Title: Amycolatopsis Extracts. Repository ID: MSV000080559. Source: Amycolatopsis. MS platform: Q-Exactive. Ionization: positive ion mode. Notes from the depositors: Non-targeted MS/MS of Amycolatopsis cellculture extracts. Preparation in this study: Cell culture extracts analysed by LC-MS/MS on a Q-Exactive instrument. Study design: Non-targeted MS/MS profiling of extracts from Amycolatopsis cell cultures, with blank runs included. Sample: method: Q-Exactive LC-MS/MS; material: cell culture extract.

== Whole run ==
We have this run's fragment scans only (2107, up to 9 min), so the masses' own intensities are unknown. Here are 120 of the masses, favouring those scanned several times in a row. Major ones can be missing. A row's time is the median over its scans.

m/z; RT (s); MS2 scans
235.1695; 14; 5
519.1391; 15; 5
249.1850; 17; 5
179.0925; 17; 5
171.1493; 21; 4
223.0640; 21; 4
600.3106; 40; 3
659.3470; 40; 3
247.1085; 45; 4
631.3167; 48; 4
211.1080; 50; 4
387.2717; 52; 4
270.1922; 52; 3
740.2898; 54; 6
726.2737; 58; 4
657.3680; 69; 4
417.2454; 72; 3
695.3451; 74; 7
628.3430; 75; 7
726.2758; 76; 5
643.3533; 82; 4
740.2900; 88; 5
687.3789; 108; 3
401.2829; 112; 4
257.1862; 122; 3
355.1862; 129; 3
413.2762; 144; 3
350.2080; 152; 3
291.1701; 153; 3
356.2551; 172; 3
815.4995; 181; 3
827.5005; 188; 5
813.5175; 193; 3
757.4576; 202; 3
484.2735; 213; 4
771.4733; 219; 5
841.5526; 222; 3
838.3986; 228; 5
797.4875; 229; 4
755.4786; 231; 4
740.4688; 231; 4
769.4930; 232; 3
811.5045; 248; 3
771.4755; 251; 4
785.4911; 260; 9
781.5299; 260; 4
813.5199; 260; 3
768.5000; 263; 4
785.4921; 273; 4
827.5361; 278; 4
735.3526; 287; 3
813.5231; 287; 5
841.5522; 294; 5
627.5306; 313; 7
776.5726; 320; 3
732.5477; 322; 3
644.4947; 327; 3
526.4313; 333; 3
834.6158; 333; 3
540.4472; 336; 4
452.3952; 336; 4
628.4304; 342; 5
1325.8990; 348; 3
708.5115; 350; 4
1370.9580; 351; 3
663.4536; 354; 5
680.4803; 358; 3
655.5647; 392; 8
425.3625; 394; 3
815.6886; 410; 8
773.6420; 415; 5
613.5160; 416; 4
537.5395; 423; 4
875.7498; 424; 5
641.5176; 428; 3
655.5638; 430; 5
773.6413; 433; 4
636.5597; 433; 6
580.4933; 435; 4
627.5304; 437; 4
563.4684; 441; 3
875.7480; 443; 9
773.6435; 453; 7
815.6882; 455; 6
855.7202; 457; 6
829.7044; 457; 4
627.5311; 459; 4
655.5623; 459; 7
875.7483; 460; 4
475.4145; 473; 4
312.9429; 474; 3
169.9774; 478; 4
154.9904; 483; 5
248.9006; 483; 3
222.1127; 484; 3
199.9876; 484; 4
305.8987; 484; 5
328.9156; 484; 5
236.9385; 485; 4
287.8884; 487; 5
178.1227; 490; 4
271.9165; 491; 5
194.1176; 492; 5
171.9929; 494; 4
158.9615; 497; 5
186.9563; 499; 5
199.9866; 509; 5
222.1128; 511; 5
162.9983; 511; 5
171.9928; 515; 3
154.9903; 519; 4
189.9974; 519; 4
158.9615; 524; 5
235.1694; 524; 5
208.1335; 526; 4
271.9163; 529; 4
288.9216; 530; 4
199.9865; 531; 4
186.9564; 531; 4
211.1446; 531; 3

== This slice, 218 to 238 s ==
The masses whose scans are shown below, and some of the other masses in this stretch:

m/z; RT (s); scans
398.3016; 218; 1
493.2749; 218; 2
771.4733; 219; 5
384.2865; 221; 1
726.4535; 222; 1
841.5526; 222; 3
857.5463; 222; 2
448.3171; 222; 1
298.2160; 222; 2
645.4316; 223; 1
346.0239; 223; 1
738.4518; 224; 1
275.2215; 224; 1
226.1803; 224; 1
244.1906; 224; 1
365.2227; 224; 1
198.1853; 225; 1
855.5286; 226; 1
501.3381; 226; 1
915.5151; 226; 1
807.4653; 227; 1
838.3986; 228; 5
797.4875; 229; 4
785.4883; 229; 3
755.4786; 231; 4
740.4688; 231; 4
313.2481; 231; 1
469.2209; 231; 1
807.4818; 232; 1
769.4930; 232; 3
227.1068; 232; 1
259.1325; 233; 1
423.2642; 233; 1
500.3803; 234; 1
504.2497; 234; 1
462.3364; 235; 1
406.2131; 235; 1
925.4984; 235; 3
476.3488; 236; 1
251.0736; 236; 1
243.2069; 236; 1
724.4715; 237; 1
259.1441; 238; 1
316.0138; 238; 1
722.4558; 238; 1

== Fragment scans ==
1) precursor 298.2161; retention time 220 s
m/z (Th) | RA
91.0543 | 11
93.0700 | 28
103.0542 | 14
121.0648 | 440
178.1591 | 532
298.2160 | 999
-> Likely formula C20H27NO ([M+H]+, ion C20H28NO+). Confidence 0.88. Likely class: Benzene and substituted derivatives.
Ranked candidates for C20H27NO [M+H]+:
- 4-[2-(6-phenylhexylamino)ethyl]phenol, Oc1ccc(CCNCCCCCCc2ccccc2)cc1 (48%)
- other (52%)
Fragment ions:
- 93.0700 = C7H9+
- 121.0648 = C8H9O+
- 178.1591 = C12H20N+
- 298.2160 = C20H28NO+ precursor

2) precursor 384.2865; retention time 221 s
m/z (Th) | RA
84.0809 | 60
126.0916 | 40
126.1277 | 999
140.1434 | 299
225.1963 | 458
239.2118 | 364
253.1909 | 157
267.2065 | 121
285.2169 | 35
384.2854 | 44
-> Likely formula C20H37N3O4 ([M+H]+, ion C20H38N3O4+). Confidence 0.76. Likely class: Carboxylic acids and derivatives.
Fragment ions:
- 84.0809 = C5H10N+
- 126.0916 = C7H12NO+
- 126.1277 = C8H16N+
- 140.1434 = C9H18N+
- 225.1963 = C13H25N2O+
- 239.2118 = C14H27N2O+
- 253.1909 = C14H25N2O2+
- 267.2065 = C15H27N2O2+
- 384.2854 = C20H38N3O4+ precursor

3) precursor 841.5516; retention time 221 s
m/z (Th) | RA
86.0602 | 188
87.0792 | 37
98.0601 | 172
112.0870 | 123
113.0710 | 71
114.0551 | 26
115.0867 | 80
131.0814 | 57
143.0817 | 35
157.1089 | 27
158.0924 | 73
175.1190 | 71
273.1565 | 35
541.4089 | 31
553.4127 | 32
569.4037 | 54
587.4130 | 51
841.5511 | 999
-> Likely formula C39H72N10O10 ([M+H]+, ion C39H73N10O10+). Confidence 0.82. Likely class: Carboxylic acids and derivatives.
Ranked candidates for C39H72N10O10 [M+H]+:
- CCCCCCCCCCCCCCCC(=O)NC(CCCN(O)C=O)C(=O)NC(CCCNC(=N)N)C(=O)N(O)CCCC1NC(=O)C(CCCN(O)C=O)NC1=O (in silico) (8%)
- CC(C)CCCCCCCCCCCCC(=O)NC(CCCN(O)C=O)C(=O)NC(CCCNC(=N)N)C(=O)N(O)CCCC1NC(=O)C(CCCN(O)C=O)NC1=O (in silico) (3%)
- other (89%)
Fragment ions:
- 86.0602 = C4H8NO+
- 98.0601 = C5H8NO+
- 112.0870 = C5H10N3+
- 113.0710 = C5H9N2O+
- 114.0551 = C5H8NO2+
- 115.0867 = C5H11N2O+
- 131.0814 = C5H11N2O2+
- 143.0817 = C6H11N2O2+
- 157.1089 = C6H13N4O+
- 158.0924 = C6H12N3O2+
- 175.1190 = C6H15N4O2+
- 841.5511 = C39H73N10O10+ precursor

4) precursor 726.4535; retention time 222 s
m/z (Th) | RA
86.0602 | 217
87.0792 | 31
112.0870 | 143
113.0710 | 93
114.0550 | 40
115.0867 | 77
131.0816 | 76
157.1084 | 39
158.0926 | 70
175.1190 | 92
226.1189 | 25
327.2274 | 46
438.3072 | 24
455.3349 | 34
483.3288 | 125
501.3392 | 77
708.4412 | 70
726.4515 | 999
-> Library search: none. No confident formula. Neutral losses: H2O to 708.4412. Fragments with one fitting formula: 131.0816 C5H11N2O2+, 115.0867 C5H11N2O+, 114.0550 C5H8NO2+, 113.0710 C5H9N2O+, 86.0602 C4H8NO+.

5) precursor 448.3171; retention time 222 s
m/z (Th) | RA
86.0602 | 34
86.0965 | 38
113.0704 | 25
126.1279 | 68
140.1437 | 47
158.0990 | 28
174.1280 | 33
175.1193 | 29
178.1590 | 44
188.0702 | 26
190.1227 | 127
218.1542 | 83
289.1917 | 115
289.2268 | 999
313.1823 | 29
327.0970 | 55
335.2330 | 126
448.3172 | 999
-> Tentative composition C25H42N3O4+. This scan alone may not settle the call. Confidence 0.74.
Fragment ions:
- 126.1279 = C8H16N+
- 140.1437 = C9H18N+
- 178.1590 = C12H20N+
- 190.1227 = C12H16NO+
- 218.1542 = C14H20NO+
- 289.1917 = C17H25N2O2+
- 289.2268 = C18H29N2O+
- 335.2330 = C19H31N2O3+
- 448.3172 = C25H42N3O4+ precursor

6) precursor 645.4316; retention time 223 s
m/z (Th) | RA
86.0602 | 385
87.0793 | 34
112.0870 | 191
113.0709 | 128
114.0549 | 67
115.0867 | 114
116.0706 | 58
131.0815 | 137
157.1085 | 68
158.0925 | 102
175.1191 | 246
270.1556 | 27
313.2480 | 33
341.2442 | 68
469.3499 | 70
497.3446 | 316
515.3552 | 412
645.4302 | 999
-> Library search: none. No confident formula. Fragments with one fitting formula: 131.0815 C5H11N2O2+, 116.0706 C5H10NO2+, 115.0867 C5H11N2O+, 114.0549 C5H8NO2+, 113.0709 C5H9N2O+, 86.0602 C4H8NO+.

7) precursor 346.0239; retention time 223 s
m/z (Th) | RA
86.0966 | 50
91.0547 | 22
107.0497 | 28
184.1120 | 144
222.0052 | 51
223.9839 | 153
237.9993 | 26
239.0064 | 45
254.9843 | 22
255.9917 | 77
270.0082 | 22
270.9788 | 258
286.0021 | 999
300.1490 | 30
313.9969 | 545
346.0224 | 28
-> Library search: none. Ranked ion formulas (unconfirmed): C12H14NO7P2+, score 0.11. Neutral losses: CH4O to 313.9969, C2H4O2 to 286.0021. Fragments with one fitting formula: 86.0966 C5H12N+.

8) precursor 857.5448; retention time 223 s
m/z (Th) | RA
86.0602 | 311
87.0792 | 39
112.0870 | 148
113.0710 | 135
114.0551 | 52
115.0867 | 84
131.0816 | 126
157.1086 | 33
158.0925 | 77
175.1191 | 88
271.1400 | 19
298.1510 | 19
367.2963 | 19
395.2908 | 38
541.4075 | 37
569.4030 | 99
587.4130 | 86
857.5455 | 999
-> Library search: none. No confident formula. Fragments with one fitting formula: 131.0816 C5H11N2O2+, 115.0867 C5H11N2O+, 114.0551 C5H8NO2+, 113.0710 C5H9N2O+, 86.0602 C4H8NO+.

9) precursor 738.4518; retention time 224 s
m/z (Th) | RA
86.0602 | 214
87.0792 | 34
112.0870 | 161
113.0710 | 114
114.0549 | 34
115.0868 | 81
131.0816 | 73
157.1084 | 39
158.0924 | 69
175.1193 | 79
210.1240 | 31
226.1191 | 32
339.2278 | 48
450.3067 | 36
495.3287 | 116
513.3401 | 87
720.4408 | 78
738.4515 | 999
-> C40H58F2N7O4+ fits the precursor's mass; [M+H]+ of C40H57F2N7O4. Structure not assigned.
Fragment ions:
- 86.0602 = C4H8NO+
- 112.0870 = C5H10N3+
- 113.0710 = C5H9N2O+
- 114.0549 = C5H8NO2+
- 115.0868 = C5H11N2O+
- 131.0816 = C5H11N2O2+
- 157.1084 = C6H13N4O+
- 158.0924 = C6H12N3O2+
- 175.1193 = C6H15N4O2+
- 720.4408 = C40H56F2N7O3+ (H2O lost)
- 738.4515 = C40H58F2N7O4+ precursor

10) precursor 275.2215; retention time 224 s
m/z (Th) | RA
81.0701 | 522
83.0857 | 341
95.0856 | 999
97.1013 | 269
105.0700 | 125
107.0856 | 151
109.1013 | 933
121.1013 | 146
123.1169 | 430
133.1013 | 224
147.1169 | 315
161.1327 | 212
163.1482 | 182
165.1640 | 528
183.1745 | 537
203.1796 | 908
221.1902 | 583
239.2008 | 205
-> Likely formula C15H30O4 ([M+H]+, ion C15H31O4+). Confidence 0.97.
Fragment ions:
- 81.0701 = C6H9+
- 83.0857 = C6H11+
- 95.0856 = C7H11+
- 97.1013 = C7H13+
- 105.0700 = C8H9+
- 107.0856 = C8H11+
- 109.1013 = C8H13+
- 121.1013 = C9H13+
- 123.1169 = C9H15+
- 133.1013 = C10H13+
- 147.1169 = C11H15+
- 161.1327 = C12H17+
- 163.1482 = C12H19+
- 165.1640 = C12H21+
- 183.1745 = C12H23O+ (C3H8O3 lost)
- 203.1796 = C15H23+
- 221.1902 = C15H25O+ (3 H2O lost)
- 239.2008 = C15H27O2+ (2 H2O lost)

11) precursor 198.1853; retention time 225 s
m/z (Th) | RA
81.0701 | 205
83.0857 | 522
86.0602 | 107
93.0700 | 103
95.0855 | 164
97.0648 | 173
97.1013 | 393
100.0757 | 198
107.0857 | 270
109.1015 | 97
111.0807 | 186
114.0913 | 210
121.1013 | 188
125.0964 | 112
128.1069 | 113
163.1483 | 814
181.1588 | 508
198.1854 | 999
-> Ion formula C12H24NO+; adduct and structure open. Confidence 1.00.
Fragment ions:
- 81.0701 = C6H9+
- 83.0857 = C6H11+
- 86.0602 = C4H8NO+
- 93.0700 = C7H9+
- 95.0855 = C7H11+
- 97.0648 = C6H9O+
- 97.1013 = C7H13+
- 100.0757 = C5H10NO+ (C7H14 lost)
- 107.0857 = C8H11+
- 109.1015 = C8H13+ (C4H11NO lost)
- 111.0807 = C7H11O+ (C5H13N lost)
- 114.0913 = C6H12NO+ (C6H12 lost)
- 121.1013 = C9H13+
- 125.0964 = C8H13O+ (C4H11N lost)
- 128.1069 = C7H14NO+ (C5H10 lost)
- 163.1483 = C12H19+ (H2O + NH3 lost)
- 181.1588 = C12H21O+ (NH3 lost)
- 198.1854 = C12H24NO+ precursor

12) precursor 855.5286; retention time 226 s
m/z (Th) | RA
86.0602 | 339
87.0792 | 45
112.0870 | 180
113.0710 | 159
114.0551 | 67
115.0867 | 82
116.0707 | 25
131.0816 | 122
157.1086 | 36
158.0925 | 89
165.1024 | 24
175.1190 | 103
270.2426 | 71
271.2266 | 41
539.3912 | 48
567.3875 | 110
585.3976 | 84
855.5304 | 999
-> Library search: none. No confident formula. Fragments with one fitting formula: 131.0816 C5H11N2O2+, 116.0707 C5H10NO2+, 115.0867 C5H11N2O+, 114.0551 C5H8NO2+, 113.0710 C5H9N2O+, 86.0602 C4H8NO+.

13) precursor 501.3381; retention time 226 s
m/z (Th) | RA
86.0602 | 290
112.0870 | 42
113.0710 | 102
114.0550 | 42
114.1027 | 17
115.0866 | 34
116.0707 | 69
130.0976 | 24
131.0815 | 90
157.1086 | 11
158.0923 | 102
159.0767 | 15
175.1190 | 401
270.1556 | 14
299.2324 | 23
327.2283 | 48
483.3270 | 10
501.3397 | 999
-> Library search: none. No confident formula. Fragments with one fitting formula: 158.0923 C6H12N3O2+, 131.0815 C5H11N2O2+, 116.0707 C5H10NO2+, 115.0866 C5H11N2O+, 114.0550 C5H8NO2+, 113.0710 C5H9N2O+, 86.0602 C4H8NO+.

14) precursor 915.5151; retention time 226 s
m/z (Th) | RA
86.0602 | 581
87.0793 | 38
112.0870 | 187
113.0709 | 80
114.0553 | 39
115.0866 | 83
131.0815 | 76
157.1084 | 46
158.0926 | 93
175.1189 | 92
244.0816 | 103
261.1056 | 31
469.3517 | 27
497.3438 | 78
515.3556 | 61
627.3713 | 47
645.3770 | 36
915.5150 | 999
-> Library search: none. No confident formula. Fragments with one fitting formula: 131.0815 C5H11N2O2+, 115.0866 C5H11N2O+, 114.0553 C5H8NO2+, 113.0709 C5H9N2O+, 86.0602 C4H8NO+.

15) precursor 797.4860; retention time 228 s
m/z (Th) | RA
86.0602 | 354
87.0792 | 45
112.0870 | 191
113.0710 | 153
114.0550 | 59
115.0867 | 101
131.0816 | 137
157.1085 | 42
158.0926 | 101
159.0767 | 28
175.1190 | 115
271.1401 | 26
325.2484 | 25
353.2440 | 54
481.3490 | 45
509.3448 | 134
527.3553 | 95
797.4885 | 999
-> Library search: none. No confident formula. Fragments with one fitting formula: 131.0816 C5H11N2O2+, 115.0867 C5H11N2O+, 114.0550 C5H8NO2+, 113.0710 C5H9N2O+, 86.0602 C4H8NO+.

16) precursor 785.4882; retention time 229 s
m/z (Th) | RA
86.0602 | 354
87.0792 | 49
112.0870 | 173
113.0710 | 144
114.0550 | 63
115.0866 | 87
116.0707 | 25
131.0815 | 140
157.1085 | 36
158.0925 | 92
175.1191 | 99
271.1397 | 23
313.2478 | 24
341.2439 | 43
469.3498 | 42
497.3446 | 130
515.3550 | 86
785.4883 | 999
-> Tentative composition C35H65N10O10+. Confidence 0.58.
Fragment ions:
- 86.0602 = C4H8NO+
- 112.0870 = C5H10N3+
- 113.0710 = C5H9N2O+
- 114.0550 = C5H8NO2+
- 115.0866 = C5H11N2O+
- 116.0707 = C5H10NO2+
- 131.0815 = C5H11N2O2+
- 157.1085 = C6H13N4O+
- 158.0925 = C6H12N3O2+
- 175.1191 = C6H15N4O2+
- 785.4883 = C35H65N10O10+ precursor

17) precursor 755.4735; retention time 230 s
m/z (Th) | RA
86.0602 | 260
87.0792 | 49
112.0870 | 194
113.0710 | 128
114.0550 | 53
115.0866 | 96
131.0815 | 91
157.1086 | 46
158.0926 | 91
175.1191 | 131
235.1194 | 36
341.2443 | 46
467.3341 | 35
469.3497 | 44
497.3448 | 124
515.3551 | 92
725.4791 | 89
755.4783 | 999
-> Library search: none. No confident formula. Fragments with one fitting formula: 131.0815 C5H11N2O2+, 115.0866 C5H11N2O+, 114.0550 C5H8NO2+, 113.0710 C5H9N2O+, 86.0602 C4H8NO+.

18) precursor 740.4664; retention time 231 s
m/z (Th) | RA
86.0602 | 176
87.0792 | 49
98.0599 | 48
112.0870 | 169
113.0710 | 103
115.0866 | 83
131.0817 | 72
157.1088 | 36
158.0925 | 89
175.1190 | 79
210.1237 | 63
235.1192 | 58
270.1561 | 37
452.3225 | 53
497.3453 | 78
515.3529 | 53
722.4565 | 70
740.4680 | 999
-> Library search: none. Ranked ion formulas (unconfirmed): C43H59FN7O3+, score 0.49; C40H60F2N7O4+, score 0.49. Neutral losses: H2O to 722.4565. Fragments with one fitting formula: 131.0817 C5H11N2O2+, 115.0866 C5H11N2O+, 113.0710 C5H9N2O+, 86.0602 C4H8NO+.

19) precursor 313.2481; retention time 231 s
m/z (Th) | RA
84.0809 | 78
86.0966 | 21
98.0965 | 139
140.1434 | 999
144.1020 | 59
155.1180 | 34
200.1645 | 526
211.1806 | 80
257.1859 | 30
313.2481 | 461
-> Ion formula C17H33N2O3+; adduct and structure open. Confidence 0.96. Likely class: Carboxylic acids and derivatives.
Fragment ions:
- 84.0809 = C5H10N+
- 98.0965 = C6H12N+
- 140.1434 = C9H18N+
- 144.1020 = C7H14NO2+
- 200.1645 = C11H22NO2+
- 211.1806 = C12H23N2O+
- 313.2481 = C17H33N2O3+ precursor

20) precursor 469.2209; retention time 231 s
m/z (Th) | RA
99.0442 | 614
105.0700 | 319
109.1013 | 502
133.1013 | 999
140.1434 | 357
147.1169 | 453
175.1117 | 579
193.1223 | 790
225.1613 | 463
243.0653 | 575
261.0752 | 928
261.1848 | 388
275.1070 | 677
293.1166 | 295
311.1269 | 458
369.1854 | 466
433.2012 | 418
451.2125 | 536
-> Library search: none. No confident formula. Neutral losses: H2O to 451.2125, 2 H2O to 433.2012. Fragments with one fitting formula: 147.1169 C11H15+, 140.1434 C9H18N+, 133.1013 C10H13+, 109.1013 C8H13+, 105.0700 C8H9+.

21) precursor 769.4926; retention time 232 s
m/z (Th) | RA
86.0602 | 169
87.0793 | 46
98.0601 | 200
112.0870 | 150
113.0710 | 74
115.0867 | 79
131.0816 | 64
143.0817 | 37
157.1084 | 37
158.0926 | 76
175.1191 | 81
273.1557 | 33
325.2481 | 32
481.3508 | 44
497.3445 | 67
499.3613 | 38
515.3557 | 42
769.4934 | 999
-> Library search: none. No confident formula. Fragments with one fitting formula: 143.0817 C6H11N2O2+, 131.0816 C5H11N2O2+, 115.0867 C5H11N2O+, 113.0710 C5H9N2O+, 86.0602 C4H8NO+.

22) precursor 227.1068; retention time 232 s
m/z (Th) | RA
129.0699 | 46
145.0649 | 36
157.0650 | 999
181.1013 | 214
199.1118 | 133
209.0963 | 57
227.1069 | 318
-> Ion formula C15H15O2+; adduct and structure open. Confidence 1.00.
Fragment ions:
- 129.0699 = C10H9+ (C5H6O2 lost)
- 157.0650 = C11H9O+ (C4H6O lost)
- 181.1013 = C14H13+ (CH2O2 lost)
- 199.1118 = C14H15O+ (CO lost)
- 209.0963 = C15H13O+ (H2O lost)
- 227.1069 = C15H15O2+ precursor

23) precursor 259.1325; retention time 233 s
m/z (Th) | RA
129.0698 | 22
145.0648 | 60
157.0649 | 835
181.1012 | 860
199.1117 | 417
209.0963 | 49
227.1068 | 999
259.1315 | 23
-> Ion formula C16H19O3+; adduct and structure open. Confidence 0.99.
Fragment ions:
- 145.0648 = C10H9O+
- 157.0649 = C11H9O+
- 181.1012 = C14H13+ (C2H6O3 lost)
- 199.1117 = C14H15O+ (C2H4O2 lost)
- 209.0963 = C15H13O+
- 227.1068 = C15H15O2+ (CH4O lost)
- 259.1315 = C16H19O3+ precursor

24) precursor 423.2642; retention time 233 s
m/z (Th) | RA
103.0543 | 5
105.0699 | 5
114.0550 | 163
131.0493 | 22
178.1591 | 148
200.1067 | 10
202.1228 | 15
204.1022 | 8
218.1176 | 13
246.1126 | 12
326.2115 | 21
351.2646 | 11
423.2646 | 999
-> Ion formula C26H35N2O3+; adduct and structure open. Confidence 0.99. Likely class: Carboxylic acids and derivatives.
Fragment ions:
- 114.0550 = C5H8NO2+
- 131.0493 = C9H7O+
- 178.1591 = C12H20N+
- 200.1067 = C13H14NO+
- 202.1228 = C13H16NO+
- 204.1022 = C12H14NO2+
- 218.1176 = C13H16NO2+
- 246.1126 = C14H16NO3+
- 326.2115 = C21H28NO2+ (C5H7NO lost)
- 423.2646 = C26H35N2O3+ precursor

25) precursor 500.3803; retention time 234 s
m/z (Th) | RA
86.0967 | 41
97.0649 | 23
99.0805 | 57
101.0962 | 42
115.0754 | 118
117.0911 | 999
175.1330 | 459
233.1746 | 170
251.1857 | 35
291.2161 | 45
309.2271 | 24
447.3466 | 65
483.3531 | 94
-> [M+NH4]+ of C24H50O9, probably PPG (8), CC(O)COC(C)COC(C)COC(C)COC(C)COC(C)COC(C)COC(C)CO. Confidence 0.77. Likely class: Organooxygen compounds.
Ranked candidates for C24H50O9 [M+NH4]+:
- PPG (8), CC(O)COC(C)COC(C)COC(C)COC(C)COC(C)COC(C)COC(C)CO (77%)
- OCCCOCCCOCCCOCCCOCCCOCCCOCCCOCCCO (5%)
- CC(O)COC(C)COC(C)COC(C)COCC(C)OCC(C)OCC(C)OCC(C)O (4%)
- other (14%)
Fragment ions:
- 99.0805 = C6H11O+
- 101.0962 = C6H13O+
- 115.0754 = C6H11O2+
- 117.0911 = C6H13O2+
- 175.1330 = C9H19O3+
- 233.1746 = C12H25O4+
- 483.3531 = C24H51O9+ (NH3 lost)

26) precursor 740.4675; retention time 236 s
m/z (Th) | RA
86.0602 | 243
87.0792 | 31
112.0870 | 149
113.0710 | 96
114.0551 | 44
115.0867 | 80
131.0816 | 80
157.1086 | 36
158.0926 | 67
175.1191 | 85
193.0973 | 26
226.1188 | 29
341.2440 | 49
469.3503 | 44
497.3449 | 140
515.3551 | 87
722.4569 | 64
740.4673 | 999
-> Ion C40H60F2N7O4+; neutral C40H59F2N7O4, RDBE 14; structure open.
Fragment ions:
- 86.0602 = C4H8NO+
- 112.0870 = C5H10N3+
- 113.0710 = C5H9N2O+
- 114.0551 = C5H8NO2+
- 115.0867 = C5H11N2O+
- 131.0816 = C5H11N2O2+
- 157.1086 = C6H13N4O+
- 158.0926 = C6H12N3O2+
- 175.1191 = C6H15N4O2+
- 722.4569 = C40H58F2N7O3+ (H2O lost)
- 740.4673 = C40H60F2N7O4+ precursor

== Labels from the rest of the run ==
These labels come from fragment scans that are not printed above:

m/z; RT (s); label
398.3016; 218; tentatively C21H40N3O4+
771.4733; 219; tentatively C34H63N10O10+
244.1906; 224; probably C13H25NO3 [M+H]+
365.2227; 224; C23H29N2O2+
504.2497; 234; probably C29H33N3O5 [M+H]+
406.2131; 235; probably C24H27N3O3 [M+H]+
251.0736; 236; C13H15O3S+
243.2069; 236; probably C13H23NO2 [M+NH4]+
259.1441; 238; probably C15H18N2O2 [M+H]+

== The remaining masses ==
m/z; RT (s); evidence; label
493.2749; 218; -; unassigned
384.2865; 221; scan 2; probably C20H37N3O4 [M+H]+
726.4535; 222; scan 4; unassigned
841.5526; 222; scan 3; probably C39H72N10O10 [M+H]+
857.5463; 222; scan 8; unassigned
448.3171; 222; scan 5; tentatively C25H42N3O4+
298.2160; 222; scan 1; probably C20H27NO [M+H]+
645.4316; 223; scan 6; unassigned
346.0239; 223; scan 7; unassigned
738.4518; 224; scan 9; probably C40H57F2N7O4 [M+H]+
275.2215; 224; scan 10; probably C15H30O4 [M+H]+
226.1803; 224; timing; probably [M+H-H2O]+ of the molecule that gives 244.1906 (C13H25NO3)
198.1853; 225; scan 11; C12H24NO+
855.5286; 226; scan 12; unassigned
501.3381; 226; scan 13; unassigned
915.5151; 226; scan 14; unassigned
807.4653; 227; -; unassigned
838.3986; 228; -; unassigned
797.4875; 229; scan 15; unassigned
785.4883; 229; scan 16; tentatively C35H65N10O10+
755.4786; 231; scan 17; unassigned
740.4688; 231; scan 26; C40H60F2N7O4+
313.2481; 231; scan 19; C17H33N2O3+
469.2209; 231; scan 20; unassigned
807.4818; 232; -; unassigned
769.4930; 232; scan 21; unassigned
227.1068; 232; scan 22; C15H15O2+
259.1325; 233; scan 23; C16H19O3+
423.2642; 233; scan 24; C26H35N2O3+
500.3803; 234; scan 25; likely PPG (8), C24H50O9 [M+NH4]+, usually a lab contaminant
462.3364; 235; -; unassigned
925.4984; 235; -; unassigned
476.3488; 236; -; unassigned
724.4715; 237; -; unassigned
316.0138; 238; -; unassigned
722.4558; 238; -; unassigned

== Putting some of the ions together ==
- At 224 s, 2 masses probably come from one molecule, C13H25NO3: 244.1906 [M+H]+ and 226.1803 [M+H-H2O]+.